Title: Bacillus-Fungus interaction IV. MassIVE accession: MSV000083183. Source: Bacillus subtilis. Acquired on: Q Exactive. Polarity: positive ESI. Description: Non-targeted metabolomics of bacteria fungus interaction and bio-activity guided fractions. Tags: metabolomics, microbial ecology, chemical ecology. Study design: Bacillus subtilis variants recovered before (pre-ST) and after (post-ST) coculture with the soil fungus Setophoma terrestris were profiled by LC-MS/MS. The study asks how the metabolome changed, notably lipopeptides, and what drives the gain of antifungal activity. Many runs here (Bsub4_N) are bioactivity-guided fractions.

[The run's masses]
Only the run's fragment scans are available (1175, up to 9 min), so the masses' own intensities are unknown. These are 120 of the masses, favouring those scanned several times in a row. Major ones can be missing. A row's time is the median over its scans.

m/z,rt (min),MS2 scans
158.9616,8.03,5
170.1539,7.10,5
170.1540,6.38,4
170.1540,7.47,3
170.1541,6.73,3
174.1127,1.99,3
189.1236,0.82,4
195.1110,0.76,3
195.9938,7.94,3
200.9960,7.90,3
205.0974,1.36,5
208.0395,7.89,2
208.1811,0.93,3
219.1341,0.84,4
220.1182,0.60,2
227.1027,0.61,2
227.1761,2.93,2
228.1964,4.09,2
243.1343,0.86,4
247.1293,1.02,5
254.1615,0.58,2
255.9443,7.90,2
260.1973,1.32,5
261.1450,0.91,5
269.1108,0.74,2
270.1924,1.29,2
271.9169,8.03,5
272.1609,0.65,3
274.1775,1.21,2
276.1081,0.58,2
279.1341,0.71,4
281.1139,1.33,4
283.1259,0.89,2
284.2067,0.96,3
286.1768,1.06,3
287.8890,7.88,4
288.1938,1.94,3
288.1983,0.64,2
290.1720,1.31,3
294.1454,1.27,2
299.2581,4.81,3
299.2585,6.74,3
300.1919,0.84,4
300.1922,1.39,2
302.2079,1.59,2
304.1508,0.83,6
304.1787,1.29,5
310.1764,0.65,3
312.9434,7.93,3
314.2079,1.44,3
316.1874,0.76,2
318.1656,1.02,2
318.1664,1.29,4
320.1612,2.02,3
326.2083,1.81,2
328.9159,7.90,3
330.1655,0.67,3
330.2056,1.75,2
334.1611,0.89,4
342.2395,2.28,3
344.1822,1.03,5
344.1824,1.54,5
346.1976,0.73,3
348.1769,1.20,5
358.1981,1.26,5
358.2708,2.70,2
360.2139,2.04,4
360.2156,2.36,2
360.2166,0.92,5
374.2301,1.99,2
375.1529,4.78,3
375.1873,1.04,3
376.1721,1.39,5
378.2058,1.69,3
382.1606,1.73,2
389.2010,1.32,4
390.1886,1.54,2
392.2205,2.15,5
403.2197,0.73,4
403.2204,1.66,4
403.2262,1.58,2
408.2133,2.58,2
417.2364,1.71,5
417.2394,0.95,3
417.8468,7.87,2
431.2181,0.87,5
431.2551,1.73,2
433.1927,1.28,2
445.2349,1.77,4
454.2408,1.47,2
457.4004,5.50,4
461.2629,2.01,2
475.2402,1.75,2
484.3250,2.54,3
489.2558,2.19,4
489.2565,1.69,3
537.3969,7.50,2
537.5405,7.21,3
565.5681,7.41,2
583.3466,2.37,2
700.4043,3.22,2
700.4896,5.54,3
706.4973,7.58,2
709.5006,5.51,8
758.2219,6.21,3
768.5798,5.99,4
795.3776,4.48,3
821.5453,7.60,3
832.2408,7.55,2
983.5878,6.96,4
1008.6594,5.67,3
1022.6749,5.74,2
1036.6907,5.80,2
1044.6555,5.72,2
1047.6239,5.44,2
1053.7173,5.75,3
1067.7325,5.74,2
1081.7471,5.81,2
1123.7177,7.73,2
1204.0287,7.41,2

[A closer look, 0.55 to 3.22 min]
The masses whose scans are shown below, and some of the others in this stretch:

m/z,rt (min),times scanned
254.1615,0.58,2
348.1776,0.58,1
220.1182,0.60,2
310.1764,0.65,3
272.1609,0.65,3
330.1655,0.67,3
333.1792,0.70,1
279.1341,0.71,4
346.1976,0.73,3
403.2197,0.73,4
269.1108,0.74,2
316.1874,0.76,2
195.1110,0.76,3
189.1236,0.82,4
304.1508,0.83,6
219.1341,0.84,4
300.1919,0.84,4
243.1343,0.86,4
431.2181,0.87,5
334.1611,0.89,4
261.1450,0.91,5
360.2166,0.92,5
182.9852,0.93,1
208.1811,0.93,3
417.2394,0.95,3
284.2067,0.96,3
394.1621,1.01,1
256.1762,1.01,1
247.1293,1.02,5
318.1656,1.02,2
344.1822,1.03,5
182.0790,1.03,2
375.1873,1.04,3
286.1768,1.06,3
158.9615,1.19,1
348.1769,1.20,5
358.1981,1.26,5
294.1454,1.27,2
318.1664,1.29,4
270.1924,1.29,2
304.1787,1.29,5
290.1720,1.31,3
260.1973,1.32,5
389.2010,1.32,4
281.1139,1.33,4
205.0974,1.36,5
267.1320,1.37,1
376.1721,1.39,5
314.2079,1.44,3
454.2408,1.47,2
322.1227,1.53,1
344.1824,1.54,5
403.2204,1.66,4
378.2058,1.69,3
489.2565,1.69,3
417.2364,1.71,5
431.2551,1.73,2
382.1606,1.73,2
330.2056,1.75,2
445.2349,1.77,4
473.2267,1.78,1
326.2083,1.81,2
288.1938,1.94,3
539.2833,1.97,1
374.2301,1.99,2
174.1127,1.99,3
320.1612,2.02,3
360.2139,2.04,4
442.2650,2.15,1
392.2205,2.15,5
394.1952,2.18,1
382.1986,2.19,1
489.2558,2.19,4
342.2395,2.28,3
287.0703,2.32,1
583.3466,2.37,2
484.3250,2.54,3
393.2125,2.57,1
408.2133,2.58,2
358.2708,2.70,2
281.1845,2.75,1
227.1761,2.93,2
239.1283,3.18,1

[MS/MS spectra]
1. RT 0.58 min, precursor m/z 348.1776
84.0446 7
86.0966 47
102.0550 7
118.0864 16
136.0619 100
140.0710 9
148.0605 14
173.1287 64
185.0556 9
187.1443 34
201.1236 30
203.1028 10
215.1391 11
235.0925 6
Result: Ion C14H26N3O7+, likely [M+H]+ of C14H25N3O7; structure open. Estimated probability 0.99. Likely class: Polypeptides.
Assigned peaks: 235.0925: C8H15N2O6+; 215.1391: C10H19N2O3+; 203.1028: C8H15N2O4+; 201.1236: C9H17N2O3+; 187.1443: C9H19N2O2+; 185.0556: C7H9N2O4+; 173.1287: C8H17N2O2+; 148.0605: C5H10NO4+; 140.0710: C7H10NO2+; 118.0864: C5H12NO2+; 102.0550: C4H8NO2+; 86.0966: C5H12N+; 84.0446: C4H6NO+

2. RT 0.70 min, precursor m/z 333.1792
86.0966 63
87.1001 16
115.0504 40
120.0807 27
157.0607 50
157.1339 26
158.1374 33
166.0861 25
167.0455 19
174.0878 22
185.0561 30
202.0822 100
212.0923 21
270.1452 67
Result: Fragments with one fitting formula: 157.0607 C6H9N2O3+, 120.0807 C8H10N+, 115.0504 C4H7N2O2+, 86.0966 C5H12N+. Formula candidates: C13H25N4O6+ 0.33.

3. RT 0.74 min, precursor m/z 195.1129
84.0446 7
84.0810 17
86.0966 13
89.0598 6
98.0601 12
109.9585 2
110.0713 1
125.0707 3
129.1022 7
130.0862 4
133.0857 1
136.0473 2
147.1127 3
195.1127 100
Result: Best ion formula, uncertain: C10H15N2O2+. This scan alone may not settle the call. Estimated probability 0.89.
Assigned peaks: 195.1127: precursor; 130.0862: C6H12NO2+ (loss of C4H3N); 129.1022: C6H13N2O+ (loss of C4H2O); 125.0707: C6H9N2O+ (loss of C4H6O); 98.0601: C5H8NO+ (loss of C5H7NO); 86.0966: C5H12N+; 84.0810: C5H10N+; 84.0446: C4H6NO+

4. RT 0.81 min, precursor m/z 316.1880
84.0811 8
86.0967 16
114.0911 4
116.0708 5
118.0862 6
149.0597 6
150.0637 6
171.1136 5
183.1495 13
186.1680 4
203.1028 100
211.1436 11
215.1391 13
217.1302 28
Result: Tentatively Ile-Pro-Ser, CCC(C)C(N)C(=O)N1CCCC1C(=O)NC(CO)C(=O)O or a related isomer (C14H25N3O5, [M+H]+). Estimated probability 0.52. Likely class: Polypeptides.
Assigned peaks: 215.1391: C10H19N2O3+; 211.1436: C11H19N2O2+; 203.1028: C8H15N2O4+; 183.1495: C10H19N2O+; 171.1136: C8H15N2O2+; 149.0597: C9H9O2+; 118.0862: C5H12NO2+; 116.0708: C5H10NO2+; 114.0911: C6H12NO+; 86.0967: C5H12N+; 84.0811: C5H10N+
Ranked candidates for C14H25N3O5 [M+H]+: 25% Ile-Pro-Ser, CCC(C)C(N)C(=O)N1CCCC1C(=O)NC(CO)C(=O)O; 20% Leu-Pro-Ser, CC(C)CC(N)C(=O)N1CCCC1C(=O)NC(CO)C(=O)O; 55% none of these

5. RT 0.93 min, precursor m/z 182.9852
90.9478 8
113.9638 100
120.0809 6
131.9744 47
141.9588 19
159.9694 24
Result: Likely inorganic or metal-containing ion. Estimated probability 0.80.

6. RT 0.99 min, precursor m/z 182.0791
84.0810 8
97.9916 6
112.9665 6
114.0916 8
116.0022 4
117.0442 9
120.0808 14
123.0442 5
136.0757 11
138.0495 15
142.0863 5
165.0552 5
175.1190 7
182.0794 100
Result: Best ion formula, uncertain: C7H13NNaO3+. This scan alone may not settle the call.

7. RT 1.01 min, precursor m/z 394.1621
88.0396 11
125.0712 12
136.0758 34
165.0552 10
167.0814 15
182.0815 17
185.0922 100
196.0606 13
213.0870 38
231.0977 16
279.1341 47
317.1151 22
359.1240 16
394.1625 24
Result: Tentatively Asp-Pro-Tyr, NC(CC(=O)O)C(=O)N1CCCC1C(=O)NC(Cc1ccc(O)cc1)C(=O)O or a related isomer (C18H23N3O7, [M+H]+). Estimated probability 0.67.
Assigned peaks: 394.1625: precursor; 359.1240: C18H19N2O6+ (loss of H2O + NH3); 317.1151: C16H17N2O5+ (loss of C2H7NO2); 279.1341: C14H19N2O4+; 231.0977: C9H15N2O5+; 213.0870: C9H13N2O4+; 196.0606: C9H10NO4+; 185.0922: C8H13N2O3+; 182.0815: C9H12NO3+; 167.0814: C8H11N2O2+; 165.0552: C9H9O3+; 136.0758: C8H10NO+; 125.0712: C6H9N2O+; 88.0396: C3H6NO2+

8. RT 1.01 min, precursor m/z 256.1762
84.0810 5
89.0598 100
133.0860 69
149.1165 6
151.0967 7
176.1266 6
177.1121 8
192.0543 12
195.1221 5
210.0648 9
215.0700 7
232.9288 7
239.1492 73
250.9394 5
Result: Likely pentaethylene glycol, OCCOCCOCCOCCOCCO (C10H22O6, [M+NH4]+). Estimated probability 0.88. Likely class: Organooxygen compounds.
Assigned peaks: 239.1492: C10H23O6+ (loss of NH3); 195.1221: C8H19O5+ (loss of C2H7NO); 177.1121: C8H17O4+; 151.0967: C6H15O4+; 149.1165: C7H17O3+; 133.0860: C6H13O3+; 89.0598: C4H9O2+
Ranked candidates for C10H22O6 [M+NH4]+: 88% pentaethylene glycol, OCCOCCOCCOCCOCCO; 12% none of these

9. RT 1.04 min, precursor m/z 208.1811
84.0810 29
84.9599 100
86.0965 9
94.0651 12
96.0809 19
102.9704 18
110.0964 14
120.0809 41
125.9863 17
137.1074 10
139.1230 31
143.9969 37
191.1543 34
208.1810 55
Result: Precursor loses NH3 to 191.1543. Fragments with one fitting formula: 139.1230 C8H15N2+, 137.1074 C8H13N2+, 120.0809 C8H10N+, 110.0964 C7H12N+, 96.0809 C6H10N+, 94.0651 C6H8N+, 86.0965 C5H12N+, 84.0810 C5H10N+.

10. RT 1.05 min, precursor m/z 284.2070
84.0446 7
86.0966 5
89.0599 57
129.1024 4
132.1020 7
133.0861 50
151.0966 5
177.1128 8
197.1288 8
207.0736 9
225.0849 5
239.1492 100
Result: Tentatively 3,6,9,12,15-Pentaoxaheptadecan-1-ol, CCOCCOCCOCCOCCOCCO (C12H26O6, [M+NH4]+). Estimated probability 0.52. Likely class: Organooxygen compounds.
Assigned peaks: 239.1492: C10H23O6+ (loss of C2H7N); 151.0966: C6H15O4+; 133.0861: C6H13O3+; 89.0599: C4H9O2+
Ranked candidates for C12H26O6 [M+NH4]+: 52% 3,6,9,12,15-Pentaoxaheptadecan-1-ol, CCOCCOCCOCCOCCOCCO; 48% none of these

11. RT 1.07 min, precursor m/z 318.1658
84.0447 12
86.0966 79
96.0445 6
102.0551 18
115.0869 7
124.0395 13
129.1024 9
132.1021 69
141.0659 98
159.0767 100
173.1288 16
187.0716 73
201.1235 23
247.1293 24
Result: Tentatively Gly-Glu-Leu, CC(C)CC(NC(=O)C(CCC(=O)O)NC(=O)CN)C(=O)O or a related isomer (C13H23N3O6, [M+H]+). Estimated probability 0.51. Likely class: Carboxylic acids and derivatives.
Assigned peaks: 247.1293: C10H19N2O5+ (loss of C3H5NO); 201.1235: C9H17N2O3+; 187.0716: C7H11N2O4+; 173.1288: C8H17N2O2+; 159.0767: C6H11N2O3+; 141.0659: C6H9N2O2+; 132.1021: C6H14NO2+; 129.1024: C6H13N2O+; 124.0395: C6H6NO2+; 115.0869: C5H11N2O+; 102.0551: C4H8NO2+; 96.0445: C5H6NO+; 86.0966: C5H12N+; 84.0447: C4H6NO+
Ranked candidates for C13H23N3O6 [M+H]+: 33% Gly-Glu-Leu, CC(C)CC(NC(=O)C(CCC(=O)O)NC(=O)CN)C(=O)O; 9% Gly-Glu-Ile, CCC(C)C(NC(=O)C(CCC(=O)O)NC(=O)CN)C(=O)O; 58% none of these

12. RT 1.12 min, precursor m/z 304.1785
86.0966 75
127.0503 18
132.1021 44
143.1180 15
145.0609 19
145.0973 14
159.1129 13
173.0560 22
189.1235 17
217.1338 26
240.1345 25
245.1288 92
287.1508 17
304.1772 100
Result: Likely N=C(N)NCCCC1NC(=O)C(Cc2ccccc2)NC1=O or a close isomer (C15H21N5O2, [M+H]+). Estimated probability 0.71. Likely class: Carboxylic acids and derivatives.
Assigned peaks: 304.1772: precursor; 287.1508: C15H19N4O2+ (loss of NH3); 245.1288: C14H17N2O2+ (loss of CH5N3); 217.1338: C13H17N2O+ (loss of C2H5N3O); 159.1129: C7H15N2O2+; 145.0973: C6H13N2O2+; 143.1180: C7H15N2O+; 132.1021: C6H14NO2+; 127.0503: C5H7N2O2+; 86.0966: C5H12N+

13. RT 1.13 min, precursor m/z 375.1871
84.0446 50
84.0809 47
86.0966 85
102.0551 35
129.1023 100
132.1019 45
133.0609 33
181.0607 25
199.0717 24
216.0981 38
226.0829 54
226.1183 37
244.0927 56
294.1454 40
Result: Tentatively Asp-Gln-Ile, CCC(C)C(NC(=O)C(CCC(N)=O)NC(=O)C(N)CC(=O)O)C(=O)O or a related isomer (C15H26N4O7, [M+H]+). Estimated probability 0.51.
Assigned peaks: 294.1454: C14H20N3O4+; 244.0927: C9H14N3O5+; 226.1183: C10H16N3O3+; 226.0829: C9H12N3O4+; 216.0981: C8H14N3O4+; 199.0717: C8H11N2O4+; 181.0607: C8H9N2O3+; 133.0609: C4H9N2O3+; 132.1019: C6H14NO2+; 129.1023: C6H13N2O+; 102.0551: C4H8NO2+; 86.0966: C5H12N+; 84.0809: C5H10N+; 84.0446: C4H6NO+

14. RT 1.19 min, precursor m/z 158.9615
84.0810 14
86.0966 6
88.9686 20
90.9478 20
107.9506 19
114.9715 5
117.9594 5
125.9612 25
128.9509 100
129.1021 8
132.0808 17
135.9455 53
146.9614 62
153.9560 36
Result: Likely salt cluster ion. Estimated probability 0.80.

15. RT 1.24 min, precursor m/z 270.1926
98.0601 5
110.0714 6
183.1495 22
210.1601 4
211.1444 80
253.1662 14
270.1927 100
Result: Tentatively cyclo(L-Leu-Arg), CC(C)CC1NC(=O)C(CCCNC(=N)N)NC1=O or a related isomer (C12H23N5O2, [M+H]+). Estimated probability 0.51. Likely class: Carboxylic acids and derivatives.
Assigned peaks: 270.1927: precursor; 253.1662: C12H21N4O2+ (loss of NH3); 211.1444: C11H19N2O2+ (loss of CH5N3); 210.1601: C11H20N3O+ (loss of CH4N2O); 183.1495: C10H19N2O+ (loss of C2H5N3O); 110.0714: C5H8N3+; 98.0601: C5H8NO+
Ranked candidates for C12H23N5O2 [M+H]+: 36% cyclo(L-Leu-Arg), CC(C)CC1NC(=O)C(CCCNC(=N)N)NC1=O; 8% CCC(C)C1NC(=O)C(CCCNC(=N)N)NC1=O (in silico); 56% none of these

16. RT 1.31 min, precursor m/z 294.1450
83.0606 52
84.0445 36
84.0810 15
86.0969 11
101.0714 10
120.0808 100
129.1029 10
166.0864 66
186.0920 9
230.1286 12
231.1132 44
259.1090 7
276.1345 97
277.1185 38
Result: Tentatively Gln-Phe, NC(=O)CCC(N)C(=O)NC(Cc1ccccc1)C(=O)O or a related isomer (C14H19N3O4, [M+H]+). Estimated probability 0.69. Likely class: Carboxylic acids and derivatives.
Assigned peaks: 277.1185: C14H17N2O4+ (loss of NH3); 276.1345: C14H18N3O3+ (loss of H2O); 259.1090: C14H15N2O3+ (loss of H2O + NH3); 231.1132: C13H15N2O2+ (loss of CH5NO2); 230.1286: C13H16N3O+ (loss of CH2O2 + H2O); 186.0920: C12H12NO+; 166.0864: C9H12NO2+; 129.1029: C6H13N2O+; 120.0808: C8H10N+; 101.0714: C4H9N2O+; 86.0969: C5H12N+; 84.0810: C5H10N+; 84.0445: C4H6NO+; 83.0606: C4H7N2+

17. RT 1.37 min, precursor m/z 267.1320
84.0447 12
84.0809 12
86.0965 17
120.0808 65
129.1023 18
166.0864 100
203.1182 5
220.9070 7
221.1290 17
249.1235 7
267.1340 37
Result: Best ion formula, uncertain: C13H19N2O4+. Estimated probability 0.69.
Assigned peaks: 267.1340: precursor; 249.1235: C13H17N2O3+ (loss of H2O); 221.1290: C12H17N2O2+ (loss of CH2O2); 203.1182: C12H15N2O+ (loss of CH2O2 + H2O); 166.0864: C9H12NO2+; 129.1023: C6H13N2O+; 120.0808: C8H10N+; 86.0965: C5H12N+; 84.0809: C5H10N+; 84.0447: C4H6NO+
Ranked candidates for C13H18N2O4 [M+H]+: 11% H-Thr-Phe-OH, CC(O)C(N)C(=O)NC(Cc1ccccc1)C(=O)O; 89% none of these

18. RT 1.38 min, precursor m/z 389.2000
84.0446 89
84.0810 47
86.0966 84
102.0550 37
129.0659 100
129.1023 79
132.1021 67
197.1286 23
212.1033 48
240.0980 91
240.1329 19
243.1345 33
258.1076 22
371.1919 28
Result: Fragments with one fitting formula: 129.0659 C5H9N2O2+, 102.0550 C4H8NO2+, 86.0966 C5H12N+, 84.0810 C5H10N+, 84.0446 C4H6NO+.

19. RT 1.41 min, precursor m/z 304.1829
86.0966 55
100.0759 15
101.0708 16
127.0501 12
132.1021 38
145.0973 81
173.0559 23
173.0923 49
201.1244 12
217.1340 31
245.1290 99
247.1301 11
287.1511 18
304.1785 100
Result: Fragments with one fitting formula: 101.0708 C4H9N2O+, 86.0966 C5H12N+.

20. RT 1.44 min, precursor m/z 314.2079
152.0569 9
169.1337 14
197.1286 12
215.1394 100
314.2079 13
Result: Likely Val-Pro-Val, CC(C)C(N)C(=O)N1CCCC1C(=O)NC(C(=O)O)C(C)C or a close isomer (C15H27N3O4, [M+H]+). Estimated probability 0.71.
Assigned peaks: 314.2079: precursor; 215.1394: C10H19N2O3+ (loss of C5H9NO); 197.1286: C10H17N2O2+; 169.1337: C9H17N2O+

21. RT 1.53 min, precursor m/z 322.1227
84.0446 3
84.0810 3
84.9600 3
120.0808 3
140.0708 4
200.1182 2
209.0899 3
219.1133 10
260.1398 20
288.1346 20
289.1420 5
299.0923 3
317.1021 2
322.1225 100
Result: Precursor loses H2S to 288.1346. Fragments with one fitting formula: 120.0808 C8H10N+, 84.0810 C5H10N+, 84.0446 C4H6NO+. Formula candidates: C15H20N3O3S+ 0.47.

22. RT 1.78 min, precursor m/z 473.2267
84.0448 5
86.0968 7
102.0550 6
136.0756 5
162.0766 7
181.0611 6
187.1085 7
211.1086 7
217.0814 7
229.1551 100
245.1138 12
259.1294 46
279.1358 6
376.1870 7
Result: Fragments with one fitting formula: 102.0550 C4H8NO2+, 86.0968 C5H12N+, 84.0448 C4H6NO+.

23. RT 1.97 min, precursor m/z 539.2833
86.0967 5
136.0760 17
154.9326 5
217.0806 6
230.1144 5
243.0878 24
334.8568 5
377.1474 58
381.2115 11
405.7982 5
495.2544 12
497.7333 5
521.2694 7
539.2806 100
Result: Best ion formula, uncertain: C24H39N6O8+. Another ion of the same compound would help confirm this. Estimated probability 0.89.
Assigned peaks: 539.2806: precursor; 521.2694: C24H37N6O7+ (loss of H2O); 495.2544: C22H35N6O7+ (loss of C2H4O); 230.1144: C9H16N3O4+; 217.0806: C6H11N5O4+•; 136.0760: C8H10NO+; 86.0967: C5H12N+

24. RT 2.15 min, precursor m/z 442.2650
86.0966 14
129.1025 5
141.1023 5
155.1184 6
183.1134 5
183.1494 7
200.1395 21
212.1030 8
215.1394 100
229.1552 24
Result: Best ion formula, uncertain: C20H36N5O6+. Estimated probability 0.62.
Assigned peaks: 229.1552: C11H21N2O3+; 215.1394: C10H19N2O3+; 212.1030: C9H14N3O3+; 200.1395: C9H18N3O2+; 183.1494: C10H19N2O+; 183.1134: C9H15N2O2+; 155.1184: C8H15N2O+; 141.1023: C7H13N2O+; 129.1025: C6H13N2O+; 86.0966: C5H12N+

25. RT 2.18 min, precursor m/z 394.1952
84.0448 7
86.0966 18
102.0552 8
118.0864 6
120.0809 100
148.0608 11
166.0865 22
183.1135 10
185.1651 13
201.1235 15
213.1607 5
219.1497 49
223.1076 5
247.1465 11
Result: Tentatively Val-Phe-Glu, CC(C)C(N)C(=O)NC(Cc1ccccc1)C(=O)NC(CCC(=O)O)C(=O)O or a related isomer (C19H27N3O6, [M+H]+). Estimated probability 0.66. Likely class: Polypeptides.
Assigned peaks: 223.1076: C11H15N2O3+; 219.1497: C13H19N2O+; 213.1607: C11H21N2O2+; 201.1235: C9H17N2O3+; 185.1651: C10H21N2O+; 183.1135: C9H15N2O2+; 166.0865: C9H12NO2+; 148.0608: C5H10NO4+; 120.0809: C8H10N+; 118.0864: C5H12NO2+; 102.0552: C4H8NO2+; 86.0966: C5H12N+; 84.0448: C4H6NO+

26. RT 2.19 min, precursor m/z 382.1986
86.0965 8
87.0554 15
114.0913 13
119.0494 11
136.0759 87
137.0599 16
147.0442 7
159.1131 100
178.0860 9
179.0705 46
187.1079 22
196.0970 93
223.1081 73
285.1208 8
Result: Best ion formula, uncertain: C18H28N3O6+. Estimated probability 0.68.
Assigned peaks: 223.1081: C11H15N2O3+; 196.0970: C10H14NO3+; 187.1079: C8H15N2O3+; 179.0705: C10H11O3+; 178.0860: C10H12NO2+; 159.1131: C7H15N2O2+; 147.0442: C9H7O2+; 137.0599: C8H9O2+; 136.0759: C8H10NO+; 119.0494: C8H7O+; 114.0913: C6H12NO+; 87.0554: C3H7N2O+; 86.0965: C5H12N+
Ranked candidates for C18H27N3O6 [M+H]+: 24% Tyr-Ser-Leu, CC(C)CC(NC(=O)C(CO)NC(=O)C(N)Cc1ccc(O)cc1)C(=O)O; 6% Ser-Tyr-Leu, CC(C)CC(NC(=O)C(Cc1ccc(O)cc1)NC(=O)C(N)CO)C(=O)O; 6% Ser-Tyr-Ile, CCC(C)C(NC(=O)C(Cc1ccc(O)cc1)NC(=O)C(N)CO)C(=O)O; 64% none of these

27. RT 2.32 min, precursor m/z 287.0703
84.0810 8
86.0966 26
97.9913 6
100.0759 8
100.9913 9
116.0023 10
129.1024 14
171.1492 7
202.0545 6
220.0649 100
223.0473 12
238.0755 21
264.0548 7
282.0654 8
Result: Fragments with one fitting formula: 86.0966 C5H12N+, 84.0810 C5H10N+.

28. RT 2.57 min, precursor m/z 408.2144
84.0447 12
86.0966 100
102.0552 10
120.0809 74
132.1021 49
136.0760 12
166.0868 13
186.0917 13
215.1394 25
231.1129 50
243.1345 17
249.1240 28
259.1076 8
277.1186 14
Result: Ion C20H30N3O6+, likely [M+H]+ of C20H29N3O6; structure open. Estimated probability 0.99. Likely class: Polypeptides.
Assigned peaks: 277.1186: C14H17N2O4+; 259.1076: C14H15N2O3+; 249.1240: C13H17N2O3+; 243.1345: C11H19N2O4+; 231.1129: C13H15N2O2+; 215.1394: C10H19N2O3+; 186.0917: C12H12NO+; 166.0868: C9H12NO2+; 136.0760: C8H10NO+; 132.1021: C6H14NO2+; 120.0809: C8H10N+; 102.0552: C4H8NO2+; 86.0966: C5H12N+; 84.0447: C4H6NO+
Ranked candidates for C20H29N3O6 [M+H]+: 10% Glu-Phe-Ile, CCC(C)C(NC(=O)C(Cc1ccccc1)NC(=O)C(N)CCC(=O)O)C(=O)O; 7% Glu-Ile-Phe, CCC(C)C(NC(=O)C(N)CCC(=O)O)C(=O)NC(Cc1ccccc1)C(=O)O; 83% none of these

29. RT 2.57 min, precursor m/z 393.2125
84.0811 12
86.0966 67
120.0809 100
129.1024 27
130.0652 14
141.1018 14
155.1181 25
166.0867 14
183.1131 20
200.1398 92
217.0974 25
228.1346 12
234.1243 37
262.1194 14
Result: Tentatively Asn-Ile-Phe, CCC(C)C(NC(=O)C(N)CC(N)=O)C(=O)NC(Cc1ccccc1)C(=O)O or a related isomer (C19H28N4O5, [M+H]+). Estimated probability 0.52. Likely class: Polypeptides.
Assigned peaks: 262.1194: C13H16N3O3+; 234.1243: C12H16N3O2+; 228.1346: C10H18N3O3+; 217.0974: C12H13N2O2+; 200.1398: C9H18N3O2+; 183.1131: C9H15N2O2+; 166.0867: C9H12NO2+; 155.1181: C8H15N2O+; 141.1018: C7H13N2O+; 130.0652: C9H8N+; 129.1024: C6H13N2O+; 120.0809: C8H10N+; 86.0966: C5H12N+; 84.0811: C5H10N+

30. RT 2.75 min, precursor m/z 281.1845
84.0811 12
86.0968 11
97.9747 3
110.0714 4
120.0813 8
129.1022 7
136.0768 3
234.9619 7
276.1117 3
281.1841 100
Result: Tentatively Leu-leu-ome, COC(=O)C(CC(C)C)NC(=O)C(N)CC(C)C or a related isomer (C13H26N2O3, [M+Na]+). Another ion of the same compound would help confirm this. Estimated probability 0.60.
Assigned peaks: 281.1841: precursor; 136.0768: C8H10NO+; 129.1022: C6H13N2O+; 120.0813: C8H10N+; 86.0968: C5H12N+; 84.0811: C5H10N+

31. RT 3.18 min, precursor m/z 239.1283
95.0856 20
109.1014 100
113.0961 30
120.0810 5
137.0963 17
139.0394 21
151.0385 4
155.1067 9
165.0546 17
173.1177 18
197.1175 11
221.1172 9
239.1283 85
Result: Ion C13H19O4+, likely [M+H]+ of C13H18O4; structure open. Estimated probability 0.77.
Assigned peaks: 239.1283: precursor; 221.1172: C13H17O3+ (loss of H2O); 197.1175: C11H17O3+ (loss of C2H2O); 173.1177: C9H17O3+ (loss of C4H2O); 165.0546: C9H9O3+ (loss of C4H10O); 155.1067: C9H15O2+ (loss of C4H4O2); 151.0385: C8H7O3+ (loss of C5H12O); 139.0394: C7H7O3+; 137.0963: C9H13O+; 113.0961: C7H13O+; 109.1014: C8H13+; 95.0856: C7H11+

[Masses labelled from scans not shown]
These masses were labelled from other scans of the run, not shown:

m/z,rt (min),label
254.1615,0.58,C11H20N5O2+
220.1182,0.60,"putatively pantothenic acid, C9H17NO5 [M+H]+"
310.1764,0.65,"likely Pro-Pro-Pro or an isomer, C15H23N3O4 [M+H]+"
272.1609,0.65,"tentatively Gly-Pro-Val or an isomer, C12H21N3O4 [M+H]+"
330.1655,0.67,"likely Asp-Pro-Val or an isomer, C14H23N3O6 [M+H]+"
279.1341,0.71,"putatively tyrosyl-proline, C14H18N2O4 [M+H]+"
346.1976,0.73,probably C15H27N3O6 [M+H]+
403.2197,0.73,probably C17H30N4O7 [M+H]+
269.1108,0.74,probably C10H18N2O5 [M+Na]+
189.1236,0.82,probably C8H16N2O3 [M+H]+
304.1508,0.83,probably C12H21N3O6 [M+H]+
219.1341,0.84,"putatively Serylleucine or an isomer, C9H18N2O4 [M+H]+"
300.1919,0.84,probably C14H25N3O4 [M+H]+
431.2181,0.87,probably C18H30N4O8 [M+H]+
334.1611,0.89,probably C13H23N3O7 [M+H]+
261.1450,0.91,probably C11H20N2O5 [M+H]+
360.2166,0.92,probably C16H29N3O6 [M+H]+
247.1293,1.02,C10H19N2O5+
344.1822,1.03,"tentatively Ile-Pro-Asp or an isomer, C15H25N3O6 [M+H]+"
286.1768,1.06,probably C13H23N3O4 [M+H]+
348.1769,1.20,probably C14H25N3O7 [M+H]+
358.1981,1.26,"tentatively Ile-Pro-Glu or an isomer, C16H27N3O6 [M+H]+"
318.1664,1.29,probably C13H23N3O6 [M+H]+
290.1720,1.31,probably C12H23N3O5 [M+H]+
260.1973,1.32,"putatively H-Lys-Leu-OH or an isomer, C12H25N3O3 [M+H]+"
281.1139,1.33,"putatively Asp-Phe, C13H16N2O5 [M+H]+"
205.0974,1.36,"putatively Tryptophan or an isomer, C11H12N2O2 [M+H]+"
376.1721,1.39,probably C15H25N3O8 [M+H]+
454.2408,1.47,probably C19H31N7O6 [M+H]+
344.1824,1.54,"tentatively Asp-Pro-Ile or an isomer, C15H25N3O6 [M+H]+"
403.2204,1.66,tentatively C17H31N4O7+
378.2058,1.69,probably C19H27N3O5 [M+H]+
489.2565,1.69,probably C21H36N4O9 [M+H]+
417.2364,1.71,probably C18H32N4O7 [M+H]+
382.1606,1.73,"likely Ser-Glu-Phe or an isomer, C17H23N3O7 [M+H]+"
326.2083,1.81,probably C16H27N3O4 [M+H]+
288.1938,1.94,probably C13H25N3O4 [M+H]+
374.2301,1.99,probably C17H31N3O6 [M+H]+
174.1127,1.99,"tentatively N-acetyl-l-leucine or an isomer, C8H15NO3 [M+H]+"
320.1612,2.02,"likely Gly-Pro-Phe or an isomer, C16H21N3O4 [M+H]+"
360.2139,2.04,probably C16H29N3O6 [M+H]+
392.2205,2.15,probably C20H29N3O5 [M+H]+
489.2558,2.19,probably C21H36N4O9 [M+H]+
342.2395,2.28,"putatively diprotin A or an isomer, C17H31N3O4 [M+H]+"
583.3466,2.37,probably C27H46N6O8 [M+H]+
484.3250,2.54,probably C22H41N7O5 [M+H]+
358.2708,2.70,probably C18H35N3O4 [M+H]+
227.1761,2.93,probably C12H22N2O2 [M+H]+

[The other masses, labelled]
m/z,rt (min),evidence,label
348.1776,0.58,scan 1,probably C14H25N3O7 [M+H]+
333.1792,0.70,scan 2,unknown
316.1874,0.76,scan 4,"tentatively Ile-Pro-Ser or an isomer, C14H25N3O5 [M+H]+"
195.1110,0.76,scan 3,tentatively C10H15N2O2+
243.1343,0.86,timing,probably [M+H-H2O]+ of the molecule that gives 261.1450 (C11H20N2O5)
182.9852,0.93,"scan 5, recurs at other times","probably an inorganic or metal-containing ion (perhaps background, or a peak's tail)"
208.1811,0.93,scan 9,unknown
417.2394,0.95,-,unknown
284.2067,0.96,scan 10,"tentatively 3,6,9,12,15-Pentaoxaheptadecan-1-ol, C12H26O6 [M+NH4]+, usually a lab contaminant"
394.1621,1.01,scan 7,"tentatively Asp-Pro-Tyr or an isomer, C18H23N3O7 [M+H]+"
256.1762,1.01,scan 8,"likely pentaethylene glycol, C10H22O6 [M+NH4]+, usually a lab contaminant"
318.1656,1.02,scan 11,"tentatively Gly-Glu-Leu or an isomer, C13H23N3O6 [M+H]+"
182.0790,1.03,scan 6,tentatively C7H13NNaO3+
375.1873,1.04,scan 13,"tentatively Asp-Gln-Ile or an isomer, C15H26N4O7 [M+H]+"
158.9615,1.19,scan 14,probably a salt cluster ion
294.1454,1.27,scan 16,"tentatively Gln-Phe or an isomer, C14H19N3O4 [M+H]+"
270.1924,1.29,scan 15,"tentatively cyclo(L-Leu-Arg) or an isomer, C12H23N5O2 [M+H]+"
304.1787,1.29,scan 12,"likely N=C(N)NCCCC1NC(=O)C(Cc2ccccc2)NC1=O or an isomer, C15H21N5O2 [M+H]+"
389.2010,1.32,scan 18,unknown
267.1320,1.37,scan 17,tentatively C13H19N2O4+
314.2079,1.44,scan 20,"likely Val-Pro-Val or an isomer, C15H27N3O4 [M+H]+"
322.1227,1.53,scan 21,unknown
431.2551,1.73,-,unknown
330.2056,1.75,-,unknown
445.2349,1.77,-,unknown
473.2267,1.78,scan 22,unknown
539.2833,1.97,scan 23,tentatively C24H39N6O8+
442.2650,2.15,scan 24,tentatively C20H36N5O6+
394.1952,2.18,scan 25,"tentatively Val-Phe-Glu or an isomer, C19H27N3O6 [M+H]+"
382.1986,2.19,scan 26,tentatively C18H28N3O6+
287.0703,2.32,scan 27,unknown
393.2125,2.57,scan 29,"tentatively Asn-Ile-Phe or an isomer, C19H28N4O5 [M+H]+"
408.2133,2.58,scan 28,probably C20H29N3O6 [M+H]+
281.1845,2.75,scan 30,"tentatively Leu-leu-ome or an isomer, C13H26N2O3 [M+Na]+"
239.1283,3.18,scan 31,probably C13H18O4 [M+H]+

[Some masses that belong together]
- At 0.91 min, 2 masses probably come from one molecule, C11H20N2O5: 261.1450 [M+H]+ and 243.1343 [M+H-H2O]+.